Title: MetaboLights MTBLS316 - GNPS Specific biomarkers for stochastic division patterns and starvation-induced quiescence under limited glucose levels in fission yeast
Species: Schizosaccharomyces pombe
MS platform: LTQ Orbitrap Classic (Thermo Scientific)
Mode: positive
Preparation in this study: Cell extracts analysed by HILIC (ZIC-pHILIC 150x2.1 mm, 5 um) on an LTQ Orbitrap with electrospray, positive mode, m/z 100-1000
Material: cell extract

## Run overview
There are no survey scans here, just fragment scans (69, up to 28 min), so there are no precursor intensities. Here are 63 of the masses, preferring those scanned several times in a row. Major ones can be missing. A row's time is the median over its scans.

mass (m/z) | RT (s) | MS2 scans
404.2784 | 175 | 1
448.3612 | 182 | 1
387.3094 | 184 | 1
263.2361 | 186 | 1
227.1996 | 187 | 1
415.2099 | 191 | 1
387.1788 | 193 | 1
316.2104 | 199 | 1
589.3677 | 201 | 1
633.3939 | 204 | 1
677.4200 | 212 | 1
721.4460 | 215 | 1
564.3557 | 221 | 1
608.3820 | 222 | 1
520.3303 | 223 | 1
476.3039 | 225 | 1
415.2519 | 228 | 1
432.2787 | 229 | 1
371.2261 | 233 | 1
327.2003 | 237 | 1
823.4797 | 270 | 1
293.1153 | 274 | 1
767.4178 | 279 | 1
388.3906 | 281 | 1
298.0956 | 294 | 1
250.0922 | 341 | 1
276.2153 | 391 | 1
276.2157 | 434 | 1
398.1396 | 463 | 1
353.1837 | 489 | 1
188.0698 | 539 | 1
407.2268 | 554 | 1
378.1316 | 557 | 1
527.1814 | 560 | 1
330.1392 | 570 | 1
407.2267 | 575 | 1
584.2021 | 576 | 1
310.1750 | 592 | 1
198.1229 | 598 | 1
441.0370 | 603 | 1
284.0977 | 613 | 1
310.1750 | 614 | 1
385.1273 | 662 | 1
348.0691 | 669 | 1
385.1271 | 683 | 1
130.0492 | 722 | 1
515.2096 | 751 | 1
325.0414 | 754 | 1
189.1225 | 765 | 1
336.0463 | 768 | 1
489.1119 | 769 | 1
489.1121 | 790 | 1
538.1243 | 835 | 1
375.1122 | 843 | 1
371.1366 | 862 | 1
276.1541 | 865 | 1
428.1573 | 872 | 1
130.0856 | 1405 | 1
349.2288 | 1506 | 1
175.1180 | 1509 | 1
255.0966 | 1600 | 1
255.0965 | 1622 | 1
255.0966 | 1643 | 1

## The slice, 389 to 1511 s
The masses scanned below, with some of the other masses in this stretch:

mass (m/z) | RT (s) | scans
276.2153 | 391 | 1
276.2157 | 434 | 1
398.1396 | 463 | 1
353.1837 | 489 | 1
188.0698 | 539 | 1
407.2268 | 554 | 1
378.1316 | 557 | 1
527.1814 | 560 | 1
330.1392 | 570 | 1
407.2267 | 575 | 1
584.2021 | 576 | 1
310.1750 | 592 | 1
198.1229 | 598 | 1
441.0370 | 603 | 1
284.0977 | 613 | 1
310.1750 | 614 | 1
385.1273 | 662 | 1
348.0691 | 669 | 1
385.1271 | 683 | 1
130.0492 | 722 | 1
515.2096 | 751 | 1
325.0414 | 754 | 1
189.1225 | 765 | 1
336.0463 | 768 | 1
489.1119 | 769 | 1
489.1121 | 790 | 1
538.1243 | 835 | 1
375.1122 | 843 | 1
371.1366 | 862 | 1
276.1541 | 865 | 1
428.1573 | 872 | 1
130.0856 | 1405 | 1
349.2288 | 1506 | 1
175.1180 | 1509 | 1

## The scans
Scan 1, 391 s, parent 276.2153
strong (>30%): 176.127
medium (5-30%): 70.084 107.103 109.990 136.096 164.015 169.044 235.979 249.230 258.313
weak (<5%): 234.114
By mass alone: 136.096 C5H14NO3+. Candidate ion formulas, none certain: C14H30NO4+, score 0.22. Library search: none.

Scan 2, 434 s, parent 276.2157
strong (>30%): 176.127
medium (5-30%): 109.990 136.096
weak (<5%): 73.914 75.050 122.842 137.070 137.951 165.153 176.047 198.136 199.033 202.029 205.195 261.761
By mass alone: 136.096 C5H14NO3+. Candidate ion formulas, none certain: C14H30NO4+, score 0.15. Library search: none.

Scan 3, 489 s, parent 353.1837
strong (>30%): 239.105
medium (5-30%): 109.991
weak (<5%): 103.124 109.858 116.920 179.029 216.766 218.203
Best ion formula, uncertain: C21H25N2O3+. (p = 0.71).
Peak assignments:
  239.105 = C16H15O2+

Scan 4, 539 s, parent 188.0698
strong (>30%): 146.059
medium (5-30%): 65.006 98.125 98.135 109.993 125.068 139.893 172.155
Best ion formula, uncertain: C11H10NO2+. (p = 0.74).
Peak assignments:
  146.059 = C9H8NO+ loss of C2H2O

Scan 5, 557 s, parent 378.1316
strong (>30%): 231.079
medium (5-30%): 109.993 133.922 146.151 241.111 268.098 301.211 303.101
Candidate ion formulas, none certain: C14H24N3O7S+, score 0.09. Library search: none.

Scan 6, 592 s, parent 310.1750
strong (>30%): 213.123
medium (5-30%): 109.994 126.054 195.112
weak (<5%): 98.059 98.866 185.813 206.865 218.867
Tentatively Pro-Pro-Pro, O=C(O)C1CCCN1C(=O)C1CCCN1C(=O)C1CCCN1 or a related isomer (C15H23N3O4, [M+H]+). (p = 0.62).
Peak assignments:
  98.059 = C5H8NO+
  126.054 = C6H8NO2+
  195.112 = C10H15N2O2+
  213.123 = C10H17N2O3+ loss of C5H7NO

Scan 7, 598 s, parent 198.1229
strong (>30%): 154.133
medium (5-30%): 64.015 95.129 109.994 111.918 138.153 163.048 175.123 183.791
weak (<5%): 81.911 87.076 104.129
Likely formula C9H15N3O2 ([M+H]+, ion C9H16N3O2+). (p = 0.70).
Peak assignments:
  154.133 = C8H16N3+ loss of CO2

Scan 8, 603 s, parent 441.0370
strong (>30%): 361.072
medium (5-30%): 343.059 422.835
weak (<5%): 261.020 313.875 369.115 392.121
Neutral losses: HPO3 to 361.072, H3PO4 to 343.059. No formula scored well. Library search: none.

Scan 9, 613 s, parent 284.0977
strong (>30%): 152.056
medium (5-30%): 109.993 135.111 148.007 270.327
Likely formula C10H13N5O5 ([M+H]+, ion C10H14N5O5+). (p = 0.78).
Candidates for C10H13N5O5 [M+H]+, with the chance of each:
  Guanosine, Nc1nc2c(ncn2C2OC(CO)C(O)C2O)c(=O)[nH]1 (30%)
  Crotonoside, Nc1nc(O)nc2c1ncn2C1OC(CO)C(O)C1O (5%)
  none of these (65%)
Peak assignments:
  152.056 = C5H6N5O+

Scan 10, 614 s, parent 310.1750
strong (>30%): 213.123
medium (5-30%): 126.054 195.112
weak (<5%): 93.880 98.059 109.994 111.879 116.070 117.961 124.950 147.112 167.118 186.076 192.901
Tentatively Pro-Pro-Pro, O=C(O)C1CCCN1C(=O)C1CCCN1C(=O)C1CCCN1 or a related isomer (C15H23N3O4, [M+H]+). (p = 0.62).
Peak assignments:
  98.059 = C5H8NO+
  126.054 = C6H8NO2+
  195.112 = C10H15N2O2+
  213.123 = C10H17N2O3+ loss of C5H7NO

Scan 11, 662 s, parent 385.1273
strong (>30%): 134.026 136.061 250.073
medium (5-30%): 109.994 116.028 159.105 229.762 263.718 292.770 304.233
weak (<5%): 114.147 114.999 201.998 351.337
[M+H]+ of C14H20N6O5S, probably S-adenosylhomocysteine, Nc1ncnc2c1ncn2C1OC(CSCCC(N)C(=O)O)C(O)C1O. (p = 0.75). Class: 5'-deoxyribonucleosides.
Candidates for C14H20N6O5S [M+H]+, with the chance of each:
  S-adenosylhomocysteine, Nc1ncnc2c1ncn2C1OC(CSCCC(N)C(=O)O)C(O)C1O (75%)
  none of these (25%)
Peak assignments:
  109.994 = C4H2N2S+•
  134.026 = C4H8NO2S+ from *SCCC(N)C(=O)O
  136.061 = C5H6N5+ protonated adenine

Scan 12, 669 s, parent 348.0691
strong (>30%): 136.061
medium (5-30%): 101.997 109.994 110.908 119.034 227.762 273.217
Tentatively adenosine 5'-monophosphate, Nc1ncnc2c1ncn2C1OC(COP(=O)(O)O)C(O)C1O or a related isomer (C10H14N5O7P, [M+H]+). (p = 0.69).
Peak assignments:
  136.061 = C5H6N5+

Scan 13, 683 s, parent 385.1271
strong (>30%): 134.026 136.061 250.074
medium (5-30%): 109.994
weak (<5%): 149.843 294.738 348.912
[M+H]+ of C14H20N6O5S, probably S-adenosylhomocysteine, Nc1ncnc2c1ncn2C1OC(CSCCC(N)C(=O)O)C(O)C1O. (p = 0.77). Class: 5'-deoxyribonucleosides.
Candidates for C14H20N6O5S [M+H]+, with the chance of each:
  S-adenosylhomocysteine, Nc1ncnc2c1ncn2C1OC(CSCCC(N)C(=O)O)C(O)C1O (77%)
  none of these (23%)
Peak assignments:
  134.026 = C4H8NO2S+ from *SCCC(N)C(=O)O
  136.061 = C5H6N5+ protonated adenine

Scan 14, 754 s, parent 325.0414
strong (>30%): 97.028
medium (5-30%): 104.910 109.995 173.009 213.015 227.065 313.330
Tentatively Uridine monophosphate, O=c1nc(O)ccn1C1OC(COP(=O)(O)O)C(O)C1O or a related isomer (C9H13N2O9P, [M+H]+). (p = 0.64).
Candidates for C9H13N2O9P [M+H]+, with the chance of each:
  Uridine monophosphate, O=c1nc(O)ccn1C1OC(COP(=O)(O)O)C(O)C1O (16%)
  Uridine 2'-phosphate, O=c1ccn(C2OC(CO)C(O)C2OP(=O)(O)O)c(=O)[nH]1 (7%)
  O=c1cc[nH]c(=O)n1C1OC(CO)C(O)C1OP(=O)(O)O (3%)
  none of these (74%)
Peak assignments:
  97.028 = C5H5O2+
  213.015 = C5H10O7P+
  227.065 = C9H11N2O5+ loss of H3PO4

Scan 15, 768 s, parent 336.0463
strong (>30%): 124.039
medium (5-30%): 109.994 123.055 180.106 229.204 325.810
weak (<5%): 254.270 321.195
Tentatively nicotinate mononucleotide, O=C([O-])c1ccc[n+](C2OC(COP(=O)(O)O)C(O)C2O)c1 (C11H14NO9P, [M+H]+). (p = 0.58).
Candidates for C11H14NO9P [M+H]+, with the chance of each:
  nicotinate mononucleotide, O=C([O-])c1ccc[n+](C2OC(COP(=O)(O)O)C(O)C2O)c1 (58%)
  none of these (42%)
Peak assignments:
  124.039 = C6H6NO2+

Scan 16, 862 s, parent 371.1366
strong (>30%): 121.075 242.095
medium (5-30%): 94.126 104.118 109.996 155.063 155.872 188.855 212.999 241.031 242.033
Neutral losses: C5H7NO3 to 242.095. By mass alone: 121.075 C7H9N2+, 104.118 C4H14N3+. No formula scored well. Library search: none.

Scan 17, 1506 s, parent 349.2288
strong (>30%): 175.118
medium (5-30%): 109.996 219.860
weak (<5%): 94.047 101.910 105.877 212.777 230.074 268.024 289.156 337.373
Likely formula C6H14N4O2 ([2M+H]+, ion C12H29N8O4+). Another ion of the same compound would help confirm this. (p = 0.71).
Peak assignments:
  175.118 = C6H15N4O2+

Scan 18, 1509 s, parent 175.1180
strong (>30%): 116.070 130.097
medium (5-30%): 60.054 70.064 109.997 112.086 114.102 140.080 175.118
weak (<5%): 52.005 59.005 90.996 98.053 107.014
Appears at about the same time as scan 17, and the two masses fit one molecule, C6H14N4O2, as [2M+H]+ there and [M+H]+ here. [M+H]+ of C6H14N4O2. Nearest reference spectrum Arginine, N=C(N)NCCCC(N)C(=O)O; the fit is partial, so an isomer is as likely. Compound class: Organic acids and derivatives > Carboxylic acids and derivatives.
Peak assignments:
  70.064 = C4H8N+
  112.086 = C5H10N3+ loss of CH5NO2
  116.070 = C5H10NO2+ loss of CH5N3
  130.097 = C5H12N3O+ loss of CH3NO
  175.118 = precursor

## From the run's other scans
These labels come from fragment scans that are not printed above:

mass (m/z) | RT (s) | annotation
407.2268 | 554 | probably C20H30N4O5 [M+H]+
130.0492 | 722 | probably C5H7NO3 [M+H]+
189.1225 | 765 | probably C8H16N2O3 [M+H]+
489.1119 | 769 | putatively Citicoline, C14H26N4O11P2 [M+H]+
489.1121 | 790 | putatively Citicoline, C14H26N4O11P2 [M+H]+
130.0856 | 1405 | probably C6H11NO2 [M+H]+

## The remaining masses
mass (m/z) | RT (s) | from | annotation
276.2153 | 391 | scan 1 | not assigned
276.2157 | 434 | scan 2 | not assigned
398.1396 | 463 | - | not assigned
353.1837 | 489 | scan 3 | tentatively C21H25N2O3+
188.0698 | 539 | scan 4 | tentatively C11H10NO2+
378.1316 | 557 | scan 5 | not assigned
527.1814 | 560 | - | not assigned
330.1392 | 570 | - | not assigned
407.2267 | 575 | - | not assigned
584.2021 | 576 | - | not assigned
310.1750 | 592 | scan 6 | tentatively Pro-Pro-Pro or an isomer, C15H23N3O4 [M+H]+
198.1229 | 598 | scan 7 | probably C9H15N3O2 [M+H]+
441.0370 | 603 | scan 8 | not assigned
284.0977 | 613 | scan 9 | probably C10H13N5O5 [M+H]+
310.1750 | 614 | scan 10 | tentatively Pro-Pro-Pro or an isomer, C15H23N3O4 [M+H]+
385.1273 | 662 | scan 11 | likely S-adenosylhomocysteine, C14H20N6O5S [M+H]+
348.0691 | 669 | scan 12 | tentatively adenosine 5'-monophosphate or an isomer, C10H14N5O7P [M+H]+
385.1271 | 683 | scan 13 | likely S-adenosylhomocysteine, C14H20N6O5S [M+H]+
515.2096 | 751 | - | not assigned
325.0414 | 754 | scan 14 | tentatively Uridine monophosphate or an isomer, C9H13N2O9P [M+H]+
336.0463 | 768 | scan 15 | tentatively nicotinate mononucleotide, C11H14NO9P [M+H]+
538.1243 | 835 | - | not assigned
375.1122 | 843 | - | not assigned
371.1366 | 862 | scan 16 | not assigned
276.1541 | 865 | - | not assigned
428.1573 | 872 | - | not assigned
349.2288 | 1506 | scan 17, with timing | probably [2M+H]+ of the molecule that gives 175.1180 (tentatively Arginine or an isomer)
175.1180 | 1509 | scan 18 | tentatively Arginine or an isomer, C6H14N4O2 [M+H]+

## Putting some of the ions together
- At 1509 s, 2 masses probably come from one molecule, tentatively Arginine or an isomer (C6H14N4O2): 175.1180 [M+H]+ and 349.2288 [2M+H]+.